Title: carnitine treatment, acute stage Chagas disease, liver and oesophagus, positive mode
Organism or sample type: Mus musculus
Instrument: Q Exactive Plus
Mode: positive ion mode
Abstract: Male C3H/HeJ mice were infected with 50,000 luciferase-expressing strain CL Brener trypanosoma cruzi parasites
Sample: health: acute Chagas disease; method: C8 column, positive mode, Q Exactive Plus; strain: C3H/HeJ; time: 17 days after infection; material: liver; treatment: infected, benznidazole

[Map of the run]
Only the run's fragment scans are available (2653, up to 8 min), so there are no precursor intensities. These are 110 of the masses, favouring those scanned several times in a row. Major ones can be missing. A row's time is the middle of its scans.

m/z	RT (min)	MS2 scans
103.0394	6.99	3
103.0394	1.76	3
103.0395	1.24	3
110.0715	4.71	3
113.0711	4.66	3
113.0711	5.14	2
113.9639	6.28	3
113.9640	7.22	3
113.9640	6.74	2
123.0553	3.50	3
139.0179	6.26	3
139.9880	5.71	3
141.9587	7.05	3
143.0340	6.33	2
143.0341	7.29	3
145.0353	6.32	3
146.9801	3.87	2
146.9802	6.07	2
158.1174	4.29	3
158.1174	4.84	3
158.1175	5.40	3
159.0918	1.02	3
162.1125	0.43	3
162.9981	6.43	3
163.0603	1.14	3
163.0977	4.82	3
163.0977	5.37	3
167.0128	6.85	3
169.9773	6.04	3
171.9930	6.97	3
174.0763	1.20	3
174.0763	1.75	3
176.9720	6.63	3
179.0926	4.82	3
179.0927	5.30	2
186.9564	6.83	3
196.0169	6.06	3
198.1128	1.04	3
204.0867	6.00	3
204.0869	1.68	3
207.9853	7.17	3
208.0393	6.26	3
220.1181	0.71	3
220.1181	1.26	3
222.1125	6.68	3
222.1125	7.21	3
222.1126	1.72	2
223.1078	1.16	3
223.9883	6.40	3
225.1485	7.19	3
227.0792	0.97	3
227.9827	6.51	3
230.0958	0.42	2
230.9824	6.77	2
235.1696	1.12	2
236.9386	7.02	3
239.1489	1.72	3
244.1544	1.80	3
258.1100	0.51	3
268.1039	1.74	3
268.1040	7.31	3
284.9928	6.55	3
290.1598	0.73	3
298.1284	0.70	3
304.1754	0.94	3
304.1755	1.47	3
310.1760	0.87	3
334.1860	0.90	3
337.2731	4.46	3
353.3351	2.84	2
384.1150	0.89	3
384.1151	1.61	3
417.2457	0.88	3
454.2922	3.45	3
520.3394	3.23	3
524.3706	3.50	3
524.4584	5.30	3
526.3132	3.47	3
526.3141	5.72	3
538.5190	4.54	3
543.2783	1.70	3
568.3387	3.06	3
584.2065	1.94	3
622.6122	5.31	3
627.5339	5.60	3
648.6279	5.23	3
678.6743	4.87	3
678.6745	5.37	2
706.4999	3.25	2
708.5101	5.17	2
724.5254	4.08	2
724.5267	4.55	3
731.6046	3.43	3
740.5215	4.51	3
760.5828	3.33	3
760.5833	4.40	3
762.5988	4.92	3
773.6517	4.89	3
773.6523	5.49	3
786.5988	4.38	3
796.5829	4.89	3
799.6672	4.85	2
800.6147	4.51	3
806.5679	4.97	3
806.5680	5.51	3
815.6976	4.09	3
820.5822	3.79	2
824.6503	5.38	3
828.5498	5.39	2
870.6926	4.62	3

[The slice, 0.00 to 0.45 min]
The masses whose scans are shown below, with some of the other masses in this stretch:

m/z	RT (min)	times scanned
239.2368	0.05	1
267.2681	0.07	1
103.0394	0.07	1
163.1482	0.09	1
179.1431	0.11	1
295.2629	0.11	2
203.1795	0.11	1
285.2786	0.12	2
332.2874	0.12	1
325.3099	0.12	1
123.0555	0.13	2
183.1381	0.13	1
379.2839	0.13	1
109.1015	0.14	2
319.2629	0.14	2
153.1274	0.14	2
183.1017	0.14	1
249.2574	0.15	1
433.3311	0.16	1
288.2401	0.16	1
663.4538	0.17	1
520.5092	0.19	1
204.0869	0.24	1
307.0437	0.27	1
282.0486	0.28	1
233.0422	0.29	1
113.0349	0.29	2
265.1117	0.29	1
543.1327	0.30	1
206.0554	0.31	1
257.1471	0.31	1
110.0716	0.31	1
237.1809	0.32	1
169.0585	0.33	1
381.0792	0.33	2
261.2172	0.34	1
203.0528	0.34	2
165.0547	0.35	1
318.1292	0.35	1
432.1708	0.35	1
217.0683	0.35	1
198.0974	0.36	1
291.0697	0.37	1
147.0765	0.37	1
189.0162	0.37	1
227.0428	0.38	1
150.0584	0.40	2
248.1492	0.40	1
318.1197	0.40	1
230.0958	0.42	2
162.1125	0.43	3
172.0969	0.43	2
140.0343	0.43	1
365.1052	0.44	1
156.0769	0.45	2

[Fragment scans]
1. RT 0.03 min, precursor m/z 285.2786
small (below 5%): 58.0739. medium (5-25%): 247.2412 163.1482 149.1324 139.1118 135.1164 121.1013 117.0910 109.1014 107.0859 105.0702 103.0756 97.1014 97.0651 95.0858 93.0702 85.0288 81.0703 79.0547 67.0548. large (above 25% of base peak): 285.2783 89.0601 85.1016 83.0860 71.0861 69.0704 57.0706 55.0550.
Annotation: Tentatively stearic acid, CCCCCCCCCCCCCCCCCC(=O)O or a related isomer (C18H36O2, [M+H]+).
Peaks: 55.0550 C4H7+ | 57.0706 C4H9+ | 67.0548 C5H7+ | 69.0704 C5H9+ | 71.0861 C5H11+ | 79.0547 C6H7+ | 81.0703 C6H9+ | 83.0860 C6H11+ | 85.1016 C6H13+ | 93.0702 C7H9+ | 95.0858 C7H11+ | 97.0651 C6H9O+ | 97.1014 C7H13+ | 103.0756 C5H11O2+ | 107.0859 C8H11+ | 109.1014 C8H13+ | 117.0910 C6H13O2+ | 121.1013 C9H13+ | 135.1164 C10H15+ | 139.1118 C9H15O+ | 149.1324 C11H17+ | 285.2783 precursor

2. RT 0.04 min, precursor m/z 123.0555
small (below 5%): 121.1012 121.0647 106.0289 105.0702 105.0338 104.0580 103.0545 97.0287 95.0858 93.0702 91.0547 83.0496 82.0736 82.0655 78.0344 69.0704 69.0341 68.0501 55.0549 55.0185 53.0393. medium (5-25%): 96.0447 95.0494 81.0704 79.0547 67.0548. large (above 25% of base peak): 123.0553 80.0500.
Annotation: Likely Nicotinamide, NC(=O)c1cccnc1 (C6H6N2O, [M+H]+).

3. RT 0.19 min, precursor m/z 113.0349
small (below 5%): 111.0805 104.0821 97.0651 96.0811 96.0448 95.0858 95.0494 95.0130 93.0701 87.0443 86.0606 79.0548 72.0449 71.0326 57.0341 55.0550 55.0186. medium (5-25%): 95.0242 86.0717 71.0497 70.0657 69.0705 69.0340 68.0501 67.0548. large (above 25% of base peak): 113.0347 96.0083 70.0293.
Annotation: Likely Uracil, O=c1cc[nH]c(=O)[nH]1 (C4H4N2O2, [M+H]+).
Peaks: 55.0186 C3H3O+ (CH2N2O lost) | 57.0341 C3H5O+ (CN2O lost) | 70.0293 C3H4NO+ (HNCO lost) | 95.0242 C4H3N2O+ (H2O lost) | 96.0083 C4H2NO2+ (NH3 lost) | 113.0347 precursor
Structure candidates for C4H4N2O2 [M+H]+, most likely first: Uracil, O=c1cc[nH]c(=O)[nH]1 (71%) | none of these (29%)

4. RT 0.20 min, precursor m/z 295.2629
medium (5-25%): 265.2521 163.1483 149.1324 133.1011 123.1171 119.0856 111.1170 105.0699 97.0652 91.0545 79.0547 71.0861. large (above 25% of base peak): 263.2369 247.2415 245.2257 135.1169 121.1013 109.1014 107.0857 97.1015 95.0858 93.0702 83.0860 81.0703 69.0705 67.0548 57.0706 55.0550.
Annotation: Tentatively the lipid FA 18:1;O methyl ester (C19H36O3, [M+H-H2O]+).
Peaks: 55.0550 C4H7+ | 57.0706 C4H9+ | 67.0548 C5H7+ | 69.0705 C5H9+ | 71.0861 C5H11+ | 79.0547 C6H7+ | 81.0703 C6H9+ | 83.0860 C6H11+ | 91.0545 C7H7+ | 93.0702 C7H9+ | 95.0858 C7H11+ | 97.0652 C6H9O+ | 97.1015 C7H13+ | 105.0699 C8H9+ | 107.0857 C8H11+ | 109.1014 C8H13+ | 111.1170 C8H15+ | 119.0856 C9H11+ | 121.1013 C9H13+ | 123.1171 C9H15+ | 133.1011 C10H13+ | 135.1169 C10H15+ | 149.1324 C11H17+ | 163.1483 C12H19+ | 245.2257 C18H29+ | 247.2415 C18H31+ (CH4O2 lost) | 263.2369 C18H31O+ (CH4O lost) | 265.2521 C18H33O+ (CH2O lost)

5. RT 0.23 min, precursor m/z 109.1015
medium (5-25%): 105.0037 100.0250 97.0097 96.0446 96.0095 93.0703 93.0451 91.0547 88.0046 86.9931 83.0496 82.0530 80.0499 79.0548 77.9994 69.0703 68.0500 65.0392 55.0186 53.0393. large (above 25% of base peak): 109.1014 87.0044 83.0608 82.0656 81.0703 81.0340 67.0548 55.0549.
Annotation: Ion formula C8H13+; adduct and structure open. This scan alone may not settle the call.

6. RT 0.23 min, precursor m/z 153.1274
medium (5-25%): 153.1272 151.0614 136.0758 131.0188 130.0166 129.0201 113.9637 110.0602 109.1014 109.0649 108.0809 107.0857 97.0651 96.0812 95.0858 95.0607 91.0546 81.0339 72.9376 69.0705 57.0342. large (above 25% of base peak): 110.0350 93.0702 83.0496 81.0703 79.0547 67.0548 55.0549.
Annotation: Ion C10H17O+, likely [M+H]+ of C10H16O; structure open.
Peaks: 55.0549 C4H7+ (C6H10O lost) | 57.0342 C3H5O+ (C7H12 lost) | 67.0548 C5H7+ (C5H10O lost) | 69.0705 C5H9+ (C5H8O lost) | 79.0547 C6H7+ (C4H10O lost) | 81.0339 C5H5O+ (C5H12 lost) | 81.0703 C6H9+ (C4H8O lost) | 83.0496 C5H7O+ (C5H10 lost) | 91.0546 C7H7+ | 93.0702 C7H9+ (C3H8O lost) | 95.0858 C7H11+ (C3H6O lost) | 97.0651 C6H9O+ (C4H8 lost) | 107.0857 C8H11+ (C2H6O lost) | 109.0649 C7H9O+ (C3H8 lost) | 109.1014 C8H13+ (C2H4O lost) | 153.1272 precursor
Structure candidates for C10H16O [M+H]+, most likely first: 2,4-Decadienal, CCCCCC=CC=CC=O (31%) | dec-1-en-4-yn-3-ol, C=CC(O)C#CCCCCC (4%) | none of these (65%)

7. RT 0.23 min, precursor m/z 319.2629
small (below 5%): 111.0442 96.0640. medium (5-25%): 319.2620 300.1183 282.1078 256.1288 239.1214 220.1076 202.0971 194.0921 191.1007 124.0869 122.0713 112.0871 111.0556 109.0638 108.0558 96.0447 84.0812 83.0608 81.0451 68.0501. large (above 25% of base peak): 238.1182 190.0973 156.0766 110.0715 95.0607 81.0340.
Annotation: Ion formula C21H35O2+; adduct and structure open. This scan alone may not settle the call. Much of the strong signal is not assigned to this ion.

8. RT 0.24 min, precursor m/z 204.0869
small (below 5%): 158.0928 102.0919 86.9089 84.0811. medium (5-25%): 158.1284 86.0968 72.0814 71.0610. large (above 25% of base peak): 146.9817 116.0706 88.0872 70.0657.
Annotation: Ion formula C8H14NO5+; adduct and structure open. This scan alone may not settle the call.
Peaks: 70.0657 C4H8N+ | 72.0814 C4H10N+ | 84.0811 C5H10N+ | 86.0968 C5H12N+ | 116.0706 C5H10NO2+ (C3H4O3 lost)
Structure candidates for C8H15NO6 [M+H-H2O]+, most likely first: N-Acetyl-glucopyranosylamine, CC(=O)NC1OC(CO)C(O)C(O)C1O (8%) | N-acetylglucosamine, CC(=O)NC1C(O)OC(CO)C(O)C1O (3%) | none of these (89%)

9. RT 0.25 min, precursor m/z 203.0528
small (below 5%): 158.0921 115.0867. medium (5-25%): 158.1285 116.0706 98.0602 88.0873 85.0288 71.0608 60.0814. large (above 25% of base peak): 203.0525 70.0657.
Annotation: Low-mass fragments fit 71.0608 C3H7N2+.

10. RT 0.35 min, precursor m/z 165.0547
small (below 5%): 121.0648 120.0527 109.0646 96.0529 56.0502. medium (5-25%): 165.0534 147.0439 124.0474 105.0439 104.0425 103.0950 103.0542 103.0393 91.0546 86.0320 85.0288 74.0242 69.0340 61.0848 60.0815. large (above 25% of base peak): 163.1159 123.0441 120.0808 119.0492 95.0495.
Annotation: Mass differences fit H2O to 147.0439, C2H2O to 123.0441, CH2O2 to 119.0492, C2H2O3 to 91.0546. Low-mass fragments fit 103.0542 C8H7+, 95.0495 C6H7O+, 91.0546 C7H7+, 85.0288 C4H5O2+, 69.0340 C4H5O+, 60.0815 C3H10N+.

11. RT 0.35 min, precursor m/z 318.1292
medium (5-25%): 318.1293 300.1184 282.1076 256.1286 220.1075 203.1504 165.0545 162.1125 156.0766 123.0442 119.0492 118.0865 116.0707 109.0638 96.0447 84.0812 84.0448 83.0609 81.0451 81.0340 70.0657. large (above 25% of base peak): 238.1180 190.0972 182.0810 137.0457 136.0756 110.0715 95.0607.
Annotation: Tentative composition C12H20N3O7+. The call may need more than this one scan.
Peaks: 70.0657 C4H8N+ | 81.0340 C5H5O+ | 81.0451 C4H5N2+ | 83.0609 C4H7N2+ | 84.0448 C4H6NO+ | 84.0812 C5H10N+ | 95.0607 C5H7N2+ | 96.0447 C5H6NO+ | 110.0715 C5H8N3+ | 116.0707 C5H10NO2+ | 118.0865 C5H12NO2+ | 119.0492 C8H7O+ | 123.0442 C7H7O2+ | 136.0756 C8H10NO+ | 137.0457 C4H9O5+ | 156.0766 C6H10N3O2+ | 162.1125 C7H16NO3+ | 165.0545 C9H9O3+ | 182.0810 C9H12NO3+ | 190.0972 C10H12N3O+ | 220.1075 C11H14N3O2+ | 238.1180 C11H16N3O3+ (CH4O4 lost) | 256.1286 C11H18N3O4+ (CH2O3 lost) | 282.1076 C12H16N3O5+ (2 H2O lost) | 300.1184 C12H18N3O6+ (H2O lost) | 318.1293 precursor
Structure candidates for C12H19N3O7 [M+H]+, most likely first: N-(1-Deoxy-1-fructosyl)histidine, O=C(O)C(Cc1c[nH]cn1)NCC1(O)OC(CO)C(O)C1O (14%) | <small>D</small>-Fructose-<small>L</small>-histidine, O=C(O)C(Cc1cnc[nH]1)NCC(=O)C(O)C(O)C(O)CO (12%) | O=C(O)C(Cc1cnc[nH]1)NCC1(O)OCC(O)C(O)C1O (3%) | none of these (71%)

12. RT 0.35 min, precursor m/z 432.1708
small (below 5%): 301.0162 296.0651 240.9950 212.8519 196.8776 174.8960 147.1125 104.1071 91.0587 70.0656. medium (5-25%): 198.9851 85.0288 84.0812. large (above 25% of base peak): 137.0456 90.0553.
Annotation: Low-mass fragments fit 90.0553 C3H8NO2+, 85.0288 C4H5O2+, 84.0812 C5H10N+.

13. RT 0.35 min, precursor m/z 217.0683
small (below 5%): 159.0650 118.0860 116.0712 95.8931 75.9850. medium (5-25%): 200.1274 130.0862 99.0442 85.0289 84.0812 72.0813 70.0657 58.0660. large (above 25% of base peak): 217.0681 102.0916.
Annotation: Low-mass fragments fit 70.0657 C4H8N+.

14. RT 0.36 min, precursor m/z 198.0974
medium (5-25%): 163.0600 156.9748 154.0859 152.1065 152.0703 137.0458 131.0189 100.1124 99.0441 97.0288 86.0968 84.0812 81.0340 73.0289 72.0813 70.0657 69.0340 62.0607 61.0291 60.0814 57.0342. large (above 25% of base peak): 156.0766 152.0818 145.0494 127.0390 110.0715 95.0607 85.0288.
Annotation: Tentative composition C6H16NO6+.

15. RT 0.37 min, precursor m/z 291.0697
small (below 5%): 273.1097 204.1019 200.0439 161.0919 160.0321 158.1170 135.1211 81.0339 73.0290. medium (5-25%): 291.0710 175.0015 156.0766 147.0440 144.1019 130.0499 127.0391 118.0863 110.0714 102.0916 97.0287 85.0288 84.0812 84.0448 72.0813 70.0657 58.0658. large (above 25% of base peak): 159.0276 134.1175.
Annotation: Tentatively Inosine, O=c1nc[nH]c2c1ncn2C1OC(CO)C(O)C1O or a related isomer (C10H12N4O5, [M+Na]+).
Peaks: 58.0658 C3H8N+ | 70.0657 C4H8N+ | 72.0813 C4H10N+ | 73.0290 C3H5O2+ | 84.0448 C4H6NO+ | 84.0812 C5H10N+ | 85.0288 C4H5O2+ | 97.0287 C5H5O2+ | 110.0714 C5H8N3+ | 127.0391 C6H7O3+ | 130.0499 C5H8NO3+ | 156.0766 C6H10N3O2+ | 159.0276 C5H4N4NaO+ | 200.0439 C8H7N3NaO2+ (C2H5NO3 lost) | 291.0710 precursor
Structure candidates for C10H12N4O5 [M+Na]+, most likely first: Inosine, O=c1nc[nH]c2c1ncn2C1OC(CO)C(O)C1O (31%) | O=C1N=CN=C2C1C=NN2C1OC(CO)C(O)C1O (3%) | none of these (66%)

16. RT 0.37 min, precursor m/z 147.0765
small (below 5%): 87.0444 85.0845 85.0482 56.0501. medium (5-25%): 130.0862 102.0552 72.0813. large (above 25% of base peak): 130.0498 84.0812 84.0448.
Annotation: Likely Glutamine, NC(=O)CCC(N)C(=O)O (C5H10N2O3, [M+H]+).
Peaks: 72.0813 C4H10N+ (CHNO3 lost) | 84.0448 C4H6NO+ (CH5NO2 lost) | 102.0552 C4H8NO2+ (CH3NO lost) | 130.0498 C5H8NO3+ (NH3 lost)
Structure candidates for C5H10N2O3 [M+H]+, most likely first: Glutamine, NC(=O)CCC(N)C(=O)O (89%) | none of these (11%)

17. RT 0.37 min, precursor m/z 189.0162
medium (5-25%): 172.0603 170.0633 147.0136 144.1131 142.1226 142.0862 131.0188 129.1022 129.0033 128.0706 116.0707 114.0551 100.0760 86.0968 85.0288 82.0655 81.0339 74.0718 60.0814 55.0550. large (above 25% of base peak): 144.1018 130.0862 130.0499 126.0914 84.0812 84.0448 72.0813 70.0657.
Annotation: Low-mass fragments fit 85.0288 C4H5O2+, 84.0448 C4H6NO+, 81.0339 C5H5O+.

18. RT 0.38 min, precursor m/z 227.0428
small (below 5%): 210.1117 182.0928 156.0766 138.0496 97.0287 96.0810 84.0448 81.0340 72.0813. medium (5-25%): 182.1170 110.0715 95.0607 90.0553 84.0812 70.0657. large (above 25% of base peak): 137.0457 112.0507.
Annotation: Low-mass fragments fit 112.0507 C4H6N3O+, 110.0715 C5H8N3+, 90.0553 C3H8NO2+, 70.0657 C4H8N+.

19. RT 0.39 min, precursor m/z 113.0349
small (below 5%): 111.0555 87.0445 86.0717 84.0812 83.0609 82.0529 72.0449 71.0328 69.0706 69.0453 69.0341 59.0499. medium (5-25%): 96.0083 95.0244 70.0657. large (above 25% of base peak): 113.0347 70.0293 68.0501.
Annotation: Ion C4H5N2O2+, likely [M+H]+ of C4H4N2O2; structure open.
Peaks: 69.0453 C3H5N2+ (CO2 lost) | 70.0293 C3H4NO+ (HNCO lost) | 95.0244 C4H3N2O+ (H2O lost) | 96.0083 C4H2NO2+ (NH3 lost) | 113.0347 precursor
Structure candidates for C4H4N2O2 [M+H]+, most likely first: Uracil, O=c1cc[nH]c(=O)[nH]1 (23%) | none of these (77%)

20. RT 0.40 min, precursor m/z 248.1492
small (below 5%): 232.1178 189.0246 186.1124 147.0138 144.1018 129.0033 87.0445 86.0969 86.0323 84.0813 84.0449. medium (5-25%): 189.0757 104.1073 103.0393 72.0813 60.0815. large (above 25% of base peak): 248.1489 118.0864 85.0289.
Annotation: [M+H]+ of CAR 4:0;O, C11H21NO5 (rule-based lipid annotation).
Peaks: 60.0815 C3H10N+ | 72.0813 C4H10N+ | 84.0449 C4H6NO+ | 84.0813 C5H10N+ | 85.0289 C4H5O2+ | 86.0969 C5H12N+ | 103.0393 C4H7O3+ | 104.1073 C5H14NO+ | 118.0864 C5H12NO2+ | 144.1018 C7H14NO2+ | 189.0757 C8H13O5+ (C3H9N lost) | 248.1489 precursor

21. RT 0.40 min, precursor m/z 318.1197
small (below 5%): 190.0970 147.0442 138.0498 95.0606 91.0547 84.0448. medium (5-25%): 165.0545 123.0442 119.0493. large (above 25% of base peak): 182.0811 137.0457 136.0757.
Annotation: Not annotated.

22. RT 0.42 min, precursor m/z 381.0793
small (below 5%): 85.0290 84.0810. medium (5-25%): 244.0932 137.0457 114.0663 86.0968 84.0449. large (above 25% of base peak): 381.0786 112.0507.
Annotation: Low-mass fragments fit 114.0663 C4H8N3O+, 112.0507 C4H6N3O+, 86.0968 C5H12N+, 84.0449 C4H6NO+. Ranked ion formulas (unconfirmed): C11H18N4O9P+, score 0.16.

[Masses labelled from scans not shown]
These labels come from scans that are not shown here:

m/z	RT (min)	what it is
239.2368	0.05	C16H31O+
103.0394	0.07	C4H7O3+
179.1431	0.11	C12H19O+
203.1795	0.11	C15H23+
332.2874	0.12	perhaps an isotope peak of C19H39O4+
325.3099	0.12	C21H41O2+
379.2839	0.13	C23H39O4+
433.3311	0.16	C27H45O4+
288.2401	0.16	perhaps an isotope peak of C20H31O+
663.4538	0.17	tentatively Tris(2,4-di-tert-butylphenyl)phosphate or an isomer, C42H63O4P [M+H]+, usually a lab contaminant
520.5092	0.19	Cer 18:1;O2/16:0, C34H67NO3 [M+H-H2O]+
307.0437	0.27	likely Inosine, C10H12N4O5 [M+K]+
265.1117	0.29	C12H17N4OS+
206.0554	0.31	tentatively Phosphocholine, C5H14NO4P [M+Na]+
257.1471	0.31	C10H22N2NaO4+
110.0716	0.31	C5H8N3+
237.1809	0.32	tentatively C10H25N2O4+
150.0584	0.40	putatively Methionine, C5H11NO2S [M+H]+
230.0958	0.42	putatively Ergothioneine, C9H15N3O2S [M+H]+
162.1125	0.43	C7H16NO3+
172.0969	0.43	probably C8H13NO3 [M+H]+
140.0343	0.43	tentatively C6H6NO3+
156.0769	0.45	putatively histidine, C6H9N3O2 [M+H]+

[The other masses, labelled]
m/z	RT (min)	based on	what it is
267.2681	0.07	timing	probably [M+H-H2O]+ of the molecule that gives 285.2786 (tentatively stearic acid or an isomer)
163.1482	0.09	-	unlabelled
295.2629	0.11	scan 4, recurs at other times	tentatively FA 18:1;O methyl ester, C19H36O3 [M+H-H2O]+ (perhaps background, or a peak's tail)
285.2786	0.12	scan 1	tentatively stearic acid or an isomer, C18H36O2 [M+H]+
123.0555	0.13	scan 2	likely Nicotinamide, C6H6N2O [M+H]+
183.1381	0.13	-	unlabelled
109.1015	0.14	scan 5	probably C8H13+
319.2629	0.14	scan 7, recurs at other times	probably C21H35O2+ (the spectrum may be mixed) (perhaps background, or a peak's tail)
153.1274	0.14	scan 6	probably C10H16O [M+H]+
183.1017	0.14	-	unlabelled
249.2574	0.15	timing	probably [M+H-2H2O]+ of the molecule that gives 285.2786 (tentatively stearic acid or an isomer)
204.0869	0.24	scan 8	probably C8H14NO5+
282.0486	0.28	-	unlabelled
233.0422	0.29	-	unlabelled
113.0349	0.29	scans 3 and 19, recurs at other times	likely Uracil, C4H4N2O2 [M+H]+ (perhaps background, or a peak's tail)
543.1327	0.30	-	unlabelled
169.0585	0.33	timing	probably [M+Na]+ of the molecule that gives 147.0765 (likely Glutamine)
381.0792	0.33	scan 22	unlabelled
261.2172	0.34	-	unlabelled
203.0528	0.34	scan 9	unlabelled
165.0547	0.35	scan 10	unlabelled
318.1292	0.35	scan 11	tentatively C12H20N3O7+
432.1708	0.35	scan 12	unlabelled
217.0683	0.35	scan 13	unlabelled
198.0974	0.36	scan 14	tentatively C6H16NO6+
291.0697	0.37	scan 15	tentatively Inosine or an isomer, C10H12N4O5 [M+Na]+
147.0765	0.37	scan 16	likely Glutamine, C5H10N2O3 [M+H]+
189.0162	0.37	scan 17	unlabelled
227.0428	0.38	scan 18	unlabelled
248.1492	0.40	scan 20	CAR 4:0;O, C11H21NO5 [M+H]+
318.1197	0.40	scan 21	unlabelled
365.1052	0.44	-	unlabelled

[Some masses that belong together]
- At 0.12 min, 3 masses probably come from one molecule, tentatively stearic acid or an isomer (C18H36O2): 285.2786 [M+H]+, 267.2681 [M+H-H2O]+ and 249.2574 [M+H-2H2O]+.
- At 0.37 min, 2 masses probably come from one molecule, likely Glutamine (C5H10N2O3): 147.0765 [M+H]+ and 169.0585 [M+Na]+.